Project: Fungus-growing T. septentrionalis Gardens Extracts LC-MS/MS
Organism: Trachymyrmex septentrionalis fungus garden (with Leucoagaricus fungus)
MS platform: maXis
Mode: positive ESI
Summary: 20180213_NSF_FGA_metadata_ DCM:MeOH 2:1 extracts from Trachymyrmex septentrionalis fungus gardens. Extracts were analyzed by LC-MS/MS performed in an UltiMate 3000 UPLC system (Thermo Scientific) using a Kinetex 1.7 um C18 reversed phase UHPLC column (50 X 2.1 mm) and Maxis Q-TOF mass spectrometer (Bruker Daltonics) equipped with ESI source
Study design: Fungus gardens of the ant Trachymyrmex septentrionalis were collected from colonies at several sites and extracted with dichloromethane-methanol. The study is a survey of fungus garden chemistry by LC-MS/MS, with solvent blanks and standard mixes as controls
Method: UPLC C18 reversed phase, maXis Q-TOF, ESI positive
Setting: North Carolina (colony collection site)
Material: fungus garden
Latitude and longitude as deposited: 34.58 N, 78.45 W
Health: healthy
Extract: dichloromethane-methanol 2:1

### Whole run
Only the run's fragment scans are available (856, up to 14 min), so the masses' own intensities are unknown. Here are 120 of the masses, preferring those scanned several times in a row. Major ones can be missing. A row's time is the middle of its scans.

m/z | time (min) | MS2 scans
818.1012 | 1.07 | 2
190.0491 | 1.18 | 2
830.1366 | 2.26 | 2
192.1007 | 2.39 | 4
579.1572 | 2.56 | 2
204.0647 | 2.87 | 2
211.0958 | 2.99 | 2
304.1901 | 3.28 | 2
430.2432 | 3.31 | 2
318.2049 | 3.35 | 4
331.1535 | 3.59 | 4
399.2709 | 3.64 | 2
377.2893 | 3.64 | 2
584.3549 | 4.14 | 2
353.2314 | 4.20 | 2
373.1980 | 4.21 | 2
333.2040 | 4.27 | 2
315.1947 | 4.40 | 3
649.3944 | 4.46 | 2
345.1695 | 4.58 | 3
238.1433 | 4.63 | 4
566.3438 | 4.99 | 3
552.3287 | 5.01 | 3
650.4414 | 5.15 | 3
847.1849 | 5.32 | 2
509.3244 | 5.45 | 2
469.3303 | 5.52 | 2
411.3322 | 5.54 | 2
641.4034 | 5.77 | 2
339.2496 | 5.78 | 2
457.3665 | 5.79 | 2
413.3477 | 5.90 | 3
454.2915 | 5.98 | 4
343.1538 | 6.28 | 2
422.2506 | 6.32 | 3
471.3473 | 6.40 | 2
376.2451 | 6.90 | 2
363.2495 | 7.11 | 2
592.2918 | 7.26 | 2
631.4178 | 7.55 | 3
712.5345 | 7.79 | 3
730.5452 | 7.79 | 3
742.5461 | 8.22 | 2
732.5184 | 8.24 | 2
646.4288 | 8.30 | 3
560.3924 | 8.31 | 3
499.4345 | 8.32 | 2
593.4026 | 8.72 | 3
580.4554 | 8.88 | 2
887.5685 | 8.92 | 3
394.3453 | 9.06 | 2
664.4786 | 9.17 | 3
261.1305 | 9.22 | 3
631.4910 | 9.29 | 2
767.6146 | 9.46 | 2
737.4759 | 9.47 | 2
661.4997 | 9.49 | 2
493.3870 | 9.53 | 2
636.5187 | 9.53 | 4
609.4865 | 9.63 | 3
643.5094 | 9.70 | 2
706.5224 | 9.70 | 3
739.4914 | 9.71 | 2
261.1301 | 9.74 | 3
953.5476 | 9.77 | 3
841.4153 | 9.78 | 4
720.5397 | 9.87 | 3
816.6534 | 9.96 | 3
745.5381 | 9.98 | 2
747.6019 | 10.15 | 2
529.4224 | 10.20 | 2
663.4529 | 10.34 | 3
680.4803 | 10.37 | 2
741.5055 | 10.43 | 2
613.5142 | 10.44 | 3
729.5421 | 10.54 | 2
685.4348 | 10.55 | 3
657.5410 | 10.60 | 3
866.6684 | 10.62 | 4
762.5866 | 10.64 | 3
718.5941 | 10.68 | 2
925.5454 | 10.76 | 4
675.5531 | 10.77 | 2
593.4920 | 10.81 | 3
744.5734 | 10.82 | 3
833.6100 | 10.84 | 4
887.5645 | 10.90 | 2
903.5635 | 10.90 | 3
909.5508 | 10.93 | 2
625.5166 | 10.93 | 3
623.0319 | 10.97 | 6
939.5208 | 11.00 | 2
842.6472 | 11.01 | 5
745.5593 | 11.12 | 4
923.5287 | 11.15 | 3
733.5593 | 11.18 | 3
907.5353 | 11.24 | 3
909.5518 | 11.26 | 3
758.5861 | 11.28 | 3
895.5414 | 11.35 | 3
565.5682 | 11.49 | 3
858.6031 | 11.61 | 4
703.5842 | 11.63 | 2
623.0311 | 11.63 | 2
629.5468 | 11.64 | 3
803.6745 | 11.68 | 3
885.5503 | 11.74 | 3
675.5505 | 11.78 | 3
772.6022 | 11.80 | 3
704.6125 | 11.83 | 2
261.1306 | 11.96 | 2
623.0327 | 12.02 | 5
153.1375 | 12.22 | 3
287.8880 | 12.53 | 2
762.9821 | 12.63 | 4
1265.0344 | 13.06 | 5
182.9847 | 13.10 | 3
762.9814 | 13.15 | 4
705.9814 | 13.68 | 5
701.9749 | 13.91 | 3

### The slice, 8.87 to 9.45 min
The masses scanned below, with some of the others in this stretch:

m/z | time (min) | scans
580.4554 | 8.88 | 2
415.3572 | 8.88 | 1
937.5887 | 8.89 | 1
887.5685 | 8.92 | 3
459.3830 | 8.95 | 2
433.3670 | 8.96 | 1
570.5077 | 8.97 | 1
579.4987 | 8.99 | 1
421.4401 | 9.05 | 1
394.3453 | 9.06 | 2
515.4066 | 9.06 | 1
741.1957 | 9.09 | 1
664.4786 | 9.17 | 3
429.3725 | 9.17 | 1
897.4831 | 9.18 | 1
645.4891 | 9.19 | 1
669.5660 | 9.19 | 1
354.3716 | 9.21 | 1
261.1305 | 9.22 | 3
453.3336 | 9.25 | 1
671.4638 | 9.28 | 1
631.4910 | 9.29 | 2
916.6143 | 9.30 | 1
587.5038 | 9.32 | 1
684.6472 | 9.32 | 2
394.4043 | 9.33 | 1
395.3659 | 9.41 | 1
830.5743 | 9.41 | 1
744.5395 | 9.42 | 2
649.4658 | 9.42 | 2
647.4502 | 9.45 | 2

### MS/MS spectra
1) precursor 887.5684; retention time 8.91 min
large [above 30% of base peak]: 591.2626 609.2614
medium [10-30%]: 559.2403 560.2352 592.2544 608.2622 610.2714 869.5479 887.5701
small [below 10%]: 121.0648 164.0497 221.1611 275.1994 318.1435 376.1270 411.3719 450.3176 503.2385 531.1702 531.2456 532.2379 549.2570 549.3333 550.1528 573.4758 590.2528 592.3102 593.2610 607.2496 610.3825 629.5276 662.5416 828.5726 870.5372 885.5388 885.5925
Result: Best ion formula, uncertain: C55H75N4O6+. Confidence 0.78.
Peak formulas, by exact mass:
  m/z 887.5701 precursor
  m/z 870.5372 C55H72N3O6+ (NH3 lost)
  m/z 828.5726 C54H74N3O4+ (CHNO2 lost)
  m/z 662.5416 C46H68N3+
  m/z 608.2622 C35H36N4O6+•
  m/z 593.2610 C36H37N2O6+
  m/z 592.3102 C38H42NO5+
  m/z 592.2544 C36H36N2O6+•
  m/z 591.2626 C35H35N4O5+
  m/z 590.2528 C37H36NO6+
  m/z 560.2352 C35H32N2O5+•
  m/z 559.2403 C36H33NO5+•
  m/z 531.2456 C31H35N2O6+
  m/z 376.1270 C21H18N3O4+
  m/z 318.1435 C16H20N3O4+
  m/z 221.1611 C8H21N4O3+
  m/z 121.0648 C8H9O+
Candidates for C55H74N4O6 [M+H]+, with the chance of each:
  Bacteriochlorophyll B, CC=C1c2cc3[nH]c4c(c3C)C(=O)C(C(=O)OC)c4c3nc(cc4[nH]c(cc(n2)C1C)c(C(C)=O)c4C)C(C)C3CCC(=O)OCC=C(C)CCCC(C)CCCC(C)CCCC(C)C, p=19%
  C=Cc1c(=CO)c2cc3nc(c4c5nc(cc6[nH]c(cc1[nH]2)c(C)c6CC)=C(C)C5=C(O)C4C(=O)OC)C(CCC(=O)OCC=C(C)CCCC(C)CCCC(C)CCCC(C)C)C3C, p=4%
  C=CC1=C(C)c2cc3[nH]c(c4c5[nH]c(cc6nc(cc1n2)C(CO)=C6CC)c(C)c5C(O)=C4C(=O)OC)C(CCC(=O)OCC=C(C)CCCC(C)CCCC(C)CCCC(C)C)C3C, p=4%
  C=Cc1c(C)c2cc3nc(c4c5[nH]c(cc6nc(cc1[nH]2)C(CO)=C6CC)c(C)c5C(O)=C4C(=O)OC)C(CCC(=O)OCC=C(C)CCCC(C)CCCC(C)CCCC(C)C)C3C, p=4%
  C=Cc1c2[nH]c(c1C)C=C1NC(=C3c4[nH]c(c(C)c4C(=O)C3C(=O)OC)C=c3[nH]c(c(C=O)c3CC)=C2)C(CCC(=O)OCC=C(C)CCCC(C)CCCC(C)CCCC(C)C)C1C, p=3%
  not listed, p=66%

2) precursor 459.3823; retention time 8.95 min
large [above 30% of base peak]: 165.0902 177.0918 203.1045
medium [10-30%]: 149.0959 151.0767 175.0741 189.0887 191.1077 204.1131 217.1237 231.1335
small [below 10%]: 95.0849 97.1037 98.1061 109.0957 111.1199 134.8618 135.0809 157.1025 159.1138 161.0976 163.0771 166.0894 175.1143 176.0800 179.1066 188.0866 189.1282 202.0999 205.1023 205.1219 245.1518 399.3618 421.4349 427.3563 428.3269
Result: Best ion formula, uncertain: C30H51O3+. Confidence 0.61.
Peak formulas, by exact mass:
  m/z 427.3563 C29H47O2+ (CH4O lost)
  m/z 399.3618 C28H47O+ (C2H4O2 lost)
  m/z 217.1237 C14H17O2+
  m/z 205.1219 C13H17O2+
  m/z 204.1131 C13H16O2+•
  m/z 191.1077 C12H15O2+
  m/z 189.1282 C13H17O+
  m/z 179.1066 C11H15O2+
  m/z 177.0918 C11H13O2+
  m/z 165.0902 C10H13O2+
  m/z 157.1025 C12H13+
  m/z 151.0767 C9H11O2+
  m/z 149.0959 C10H13O+
  m/z 135.0809 C9H11O+
  m/z 95.0849 C7H11+

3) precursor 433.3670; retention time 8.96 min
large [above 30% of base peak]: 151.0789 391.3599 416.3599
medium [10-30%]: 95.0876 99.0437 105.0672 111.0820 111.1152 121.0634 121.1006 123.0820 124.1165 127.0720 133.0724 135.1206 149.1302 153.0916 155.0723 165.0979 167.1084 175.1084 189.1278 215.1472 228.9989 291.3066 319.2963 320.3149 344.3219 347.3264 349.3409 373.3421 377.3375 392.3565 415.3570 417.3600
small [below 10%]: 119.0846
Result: Best ion formula, uncertain: C28H49O3+. Some main peaks are unassigned, so the spectrum may be mixed.

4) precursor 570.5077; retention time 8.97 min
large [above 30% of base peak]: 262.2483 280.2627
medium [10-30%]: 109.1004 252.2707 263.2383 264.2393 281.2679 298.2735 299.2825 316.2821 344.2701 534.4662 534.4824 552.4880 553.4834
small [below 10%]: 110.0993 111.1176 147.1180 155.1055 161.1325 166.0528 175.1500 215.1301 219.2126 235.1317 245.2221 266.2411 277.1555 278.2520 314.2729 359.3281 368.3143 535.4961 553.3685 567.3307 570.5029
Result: A weak lead: Cer 34:1;O4, C34H67NO5, [M+H]+. Confidence 0.57.
Peak formulas, by exact mass:
  m/z 570.5029 precursor
  m/z 553.4834 C34H65O5+ (NH3 lost)
  m/z 534.4662 C34H62O4+•
  m/z 368.3143 C22H42NO3+
  m/z 298.2735 C18H36NO2+
  m/z 280.2627 C18H34NO+
  m/z 263.2383 C18H31O+
  m/z 252.2707 C17H34N+
  m/z 235.1317 C14H19O3+
  m/z 219.2126 C16H27+
  m/z 161.1325 C12H17+
  m/z 155.1055 C9H15O2+
  m/z 147.1180 C11H15+
  m/z 111.1176 C8H15+
  m/z 109.1004 C8H13+

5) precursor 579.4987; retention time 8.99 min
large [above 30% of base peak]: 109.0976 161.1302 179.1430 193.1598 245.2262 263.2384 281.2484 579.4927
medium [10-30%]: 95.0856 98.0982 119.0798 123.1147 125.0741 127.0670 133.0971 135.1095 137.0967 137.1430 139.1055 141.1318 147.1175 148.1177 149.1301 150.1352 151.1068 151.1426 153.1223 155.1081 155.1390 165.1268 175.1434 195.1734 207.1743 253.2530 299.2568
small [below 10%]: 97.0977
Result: C36H67O5+; most likely C36H66O5 as [M+H]+. No structure assigned. Confidence 0.74.
Peak formulas, by exact mass:
  m/z 579.4927 precursor
  m/z 299.2568 C18H35O3+
  m/z 281.2484 C18H33O2+
  m/z 263.2384 C18H31O+
  m/z 253.2530 C17H33O+
  m/z 245.2262 C18H29+
  m/z 207.1743 C14H23O+
  m/z 195.1734 C13H23O+
  m/z 193.1598 C13H21O+
  m/z 179.1430 C12H19O+
  m/z 165.1268 C11H17O+
  m/z 147.1175 C11H15+
  m/z 137.0967 C9H13O+
  m/z 95.0856 C7H11+
Candidates for C36H66O5 [M+H]+, with the chance of each:
  CCCCCCC(O)CC=CCCCCCCCC(=O)OC(CC=CCCCCCCCC(=O)O)CCCCCC, p=19%
  CCCCCCC(CC=CCCCCCCCC(=O)O)OC(CC=CCCCCCCCC(=O)O)CCCCCC, p=11%
  CCCCCC=CCC(CCCCCCCCC(=O)O)OC(CC=CCCCCC)CCCCCCCCC(=O)O, p=9%
  CCCCCC=CCCC(CCCCCCCC(=O)O)OC(CCC=CCCCCC)CCCCCCCC(=O)O, p=6%
  10-[(Z)-10-hydroxyoctadec-12-enoyl]oxyoctadec-12-enoic acid, CCCCCC=CCC(O)CCCCCCCCC(=O)OC(CC=CCCCCC)CCCCCCCCC(=O)O, p=5%
  not listed, p=50%

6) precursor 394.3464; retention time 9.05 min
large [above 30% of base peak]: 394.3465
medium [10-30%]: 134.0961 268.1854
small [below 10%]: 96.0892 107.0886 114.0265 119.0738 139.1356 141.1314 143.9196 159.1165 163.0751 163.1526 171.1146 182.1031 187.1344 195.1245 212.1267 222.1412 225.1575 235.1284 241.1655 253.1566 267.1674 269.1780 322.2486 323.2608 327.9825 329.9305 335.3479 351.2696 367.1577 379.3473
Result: [M+H]+ of C28H43N, probably DODPA, CC(C)(C)CC(C)(C)c1ccc(Nc2ccc(C(C)(C)CC(C)(C)C)cc2)cc1.

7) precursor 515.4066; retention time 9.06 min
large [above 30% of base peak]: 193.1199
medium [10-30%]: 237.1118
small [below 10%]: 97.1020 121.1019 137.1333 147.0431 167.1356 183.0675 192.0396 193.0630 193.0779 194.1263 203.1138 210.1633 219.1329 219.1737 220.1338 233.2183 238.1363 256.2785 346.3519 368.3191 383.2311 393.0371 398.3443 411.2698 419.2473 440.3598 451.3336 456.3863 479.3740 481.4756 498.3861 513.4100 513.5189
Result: Fragments with one fitting formula: 137.1333 C10H17+, 121.1019 C9H13+, 97.1020 C7H13+.

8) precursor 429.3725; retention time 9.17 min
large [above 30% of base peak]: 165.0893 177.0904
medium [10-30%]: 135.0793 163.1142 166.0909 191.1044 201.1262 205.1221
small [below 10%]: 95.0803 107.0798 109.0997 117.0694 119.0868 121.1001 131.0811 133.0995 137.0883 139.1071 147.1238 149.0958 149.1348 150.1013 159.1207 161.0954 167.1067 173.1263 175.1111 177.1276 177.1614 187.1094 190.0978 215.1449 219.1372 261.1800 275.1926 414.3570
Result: Ion formula C29H49O2+; adduct and structure open. Some main peaks are unassigned, so the spectrum may be mixed.

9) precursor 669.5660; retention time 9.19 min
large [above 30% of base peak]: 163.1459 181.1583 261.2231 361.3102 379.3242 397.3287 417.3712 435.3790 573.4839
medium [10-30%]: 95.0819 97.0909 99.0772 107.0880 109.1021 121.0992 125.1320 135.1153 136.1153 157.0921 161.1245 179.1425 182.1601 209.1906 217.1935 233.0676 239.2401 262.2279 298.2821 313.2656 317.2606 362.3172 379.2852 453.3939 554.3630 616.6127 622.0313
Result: Best ion formula, uncertain: C40H77O7+.

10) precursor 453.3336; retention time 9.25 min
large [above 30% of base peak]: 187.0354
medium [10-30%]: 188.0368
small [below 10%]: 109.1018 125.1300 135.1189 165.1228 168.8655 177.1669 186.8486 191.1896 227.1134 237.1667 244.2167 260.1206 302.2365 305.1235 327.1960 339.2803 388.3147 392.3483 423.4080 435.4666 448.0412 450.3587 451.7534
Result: Best ion formula, uncertain: C28H46NaO3+. Another ion of the same compound would help confirm this. Confidence 0.82.
Peak formulas, by exact mass:
  m/z 187.0354 C9H8NaO3+
  m/z 109.1018 C8H13+

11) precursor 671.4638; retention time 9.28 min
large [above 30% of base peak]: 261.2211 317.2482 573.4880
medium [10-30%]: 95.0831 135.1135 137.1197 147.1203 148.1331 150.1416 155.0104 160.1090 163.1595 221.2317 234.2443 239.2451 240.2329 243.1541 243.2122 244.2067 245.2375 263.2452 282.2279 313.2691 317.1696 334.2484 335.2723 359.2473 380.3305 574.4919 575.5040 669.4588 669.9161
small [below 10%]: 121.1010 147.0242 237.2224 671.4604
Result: Probably PA 34:3, C37H67O8P, as [M+H]+. Confidence 0.74.
Peak formulas, by exact mass:
  m/z 671.4604 precursor
  m/z 575.5040 C37H67O4+ (HO4P lost)
  m/z 573.4880 C37H65O4+ (H3PO4 lost)
  m/z 334.2484 C21H34O3+•
  m/z 317.2482 C21H33O2+
  m/z 261.2211 C18H29O+
  m/z 243.2122 C18H27+
  m/z 237.2224 C16H29O+
  m/z 155.0104 C3H8O5P+
  m/z 121.1010 C9H13+

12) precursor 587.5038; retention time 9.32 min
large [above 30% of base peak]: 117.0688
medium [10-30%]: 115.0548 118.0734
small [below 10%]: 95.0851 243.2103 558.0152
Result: Best ion formula, uncertain: C38H67O4+. Confidence 0.64.
Peak formulas, by exact mass:
  m/z 243.2103 C18H27+
  m/z 117.0688 C9H9+
  m/z 115.0548 C9H7+

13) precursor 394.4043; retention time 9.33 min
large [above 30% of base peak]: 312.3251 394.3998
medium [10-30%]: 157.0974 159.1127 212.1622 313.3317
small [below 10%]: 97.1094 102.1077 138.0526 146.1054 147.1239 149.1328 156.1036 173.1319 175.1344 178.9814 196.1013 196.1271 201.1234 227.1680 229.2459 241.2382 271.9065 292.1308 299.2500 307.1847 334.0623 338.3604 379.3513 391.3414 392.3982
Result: Best ion formula, uncertain: C26H52NO+. Confidence 0.57.
Peak formulas, by exact mass:
  m/z 312.3251 C20H42NO+ (C6H10 lost)
  m/z 149.1328 C11H17+

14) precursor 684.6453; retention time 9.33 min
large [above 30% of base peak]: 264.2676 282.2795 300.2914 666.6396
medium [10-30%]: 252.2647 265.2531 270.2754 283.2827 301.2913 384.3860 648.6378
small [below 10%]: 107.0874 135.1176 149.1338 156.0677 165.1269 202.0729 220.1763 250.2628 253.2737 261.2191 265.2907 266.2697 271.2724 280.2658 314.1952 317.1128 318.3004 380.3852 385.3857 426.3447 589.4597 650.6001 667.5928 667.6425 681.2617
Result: A weak lead: Cer 42:0;O4, C42H85NO5, [M+H]+. Confidence 0.50.
Peak formulas, by exact mass:
  m/z 666.6396 C42H84NO4+ (H2O lost)
  m/z 384.3860 C24H50NO2+
  m/z 318.3004 C18H40NO3+
  m/z 301.2913 C22H37+
  m/z 300.2914 C18H38NO2+
  m/z 282.2795 C18H36NO+
  m/z 280.2658 C18H34NO+
  m/z 265.2531 C18H33O+
  m/z 264.2676 C18H34N+
  m/z 165.1269 C11H17O+
  m/z 149.1338 C11H17+
  m/z 135.1176 C10H15+

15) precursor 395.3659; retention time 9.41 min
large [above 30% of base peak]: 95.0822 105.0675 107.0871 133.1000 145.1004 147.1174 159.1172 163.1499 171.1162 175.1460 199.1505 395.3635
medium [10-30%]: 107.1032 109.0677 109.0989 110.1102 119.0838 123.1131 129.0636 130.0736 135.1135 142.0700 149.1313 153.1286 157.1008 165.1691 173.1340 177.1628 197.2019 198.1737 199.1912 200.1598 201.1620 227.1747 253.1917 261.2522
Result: Fragments with one fitting formula: 159.1172 C12H15+, 153.1286 C10H17O+, 147.1174 C11H15+.

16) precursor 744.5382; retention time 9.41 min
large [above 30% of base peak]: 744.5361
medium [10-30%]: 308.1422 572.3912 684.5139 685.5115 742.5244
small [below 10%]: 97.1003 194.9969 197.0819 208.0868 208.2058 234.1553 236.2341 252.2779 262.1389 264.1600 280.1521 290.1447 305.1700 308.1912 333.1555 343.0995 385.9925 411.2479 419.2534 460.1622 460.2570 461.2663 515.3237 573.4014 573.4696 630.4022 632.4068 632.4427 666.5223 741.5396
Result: Fragments with one fitting formula: 97.1003 C7H13+.

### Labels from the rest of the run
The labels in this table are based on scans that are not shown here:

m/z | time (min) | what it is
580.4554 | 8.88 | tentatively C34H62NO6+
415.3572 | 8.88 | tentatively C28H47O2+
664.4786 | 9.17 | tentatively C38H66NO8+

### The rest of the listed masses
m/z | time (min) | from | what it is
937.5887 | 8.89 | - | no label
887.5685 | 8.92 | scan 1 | tentatively C55H75N4O6+
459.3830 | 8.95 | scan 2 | tentatively C30H51O3+
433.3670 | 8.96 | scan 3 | tentatively C28H49O3+ (the spectrum may be mixed)
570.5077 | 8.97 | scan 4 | tentatively Cer 34:1;O4, C34H67NO5 [M+H]+
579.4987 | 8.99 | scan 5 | probably C36H66O5 [M+H]+
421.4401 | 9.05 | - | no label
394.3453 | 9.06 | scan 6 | likely DODPA, C28H43N [M+H]+, usually a lab contaminant
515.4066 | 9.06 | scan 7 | no label
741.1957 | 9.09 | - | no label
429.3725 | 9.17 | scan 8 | probably C29H49O2+ (the spectrum may be mixed)
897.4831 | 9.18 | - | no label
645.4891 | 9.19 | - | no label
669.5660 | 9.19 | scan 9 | tentatively C40H77O7+
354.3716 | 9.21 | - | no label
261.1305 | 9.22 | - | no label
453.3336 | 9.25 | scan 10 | tentatively C28H46NaO3+
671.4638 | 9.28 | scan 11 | likely PA 34:3, C37H67O8P [M+H]+
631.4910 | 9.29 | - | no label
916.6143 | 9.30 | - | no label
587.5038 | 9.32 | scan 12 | tentatively C38H67O4+
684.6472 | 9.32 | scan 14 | tentatively Cer 42:0;O4, C42H85NO5 [M+H]+
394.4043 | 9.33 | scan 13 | tentatively C26H52NO+
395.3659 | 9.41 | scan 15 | no label
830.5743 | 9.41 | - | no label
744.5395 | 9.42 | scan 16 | no label
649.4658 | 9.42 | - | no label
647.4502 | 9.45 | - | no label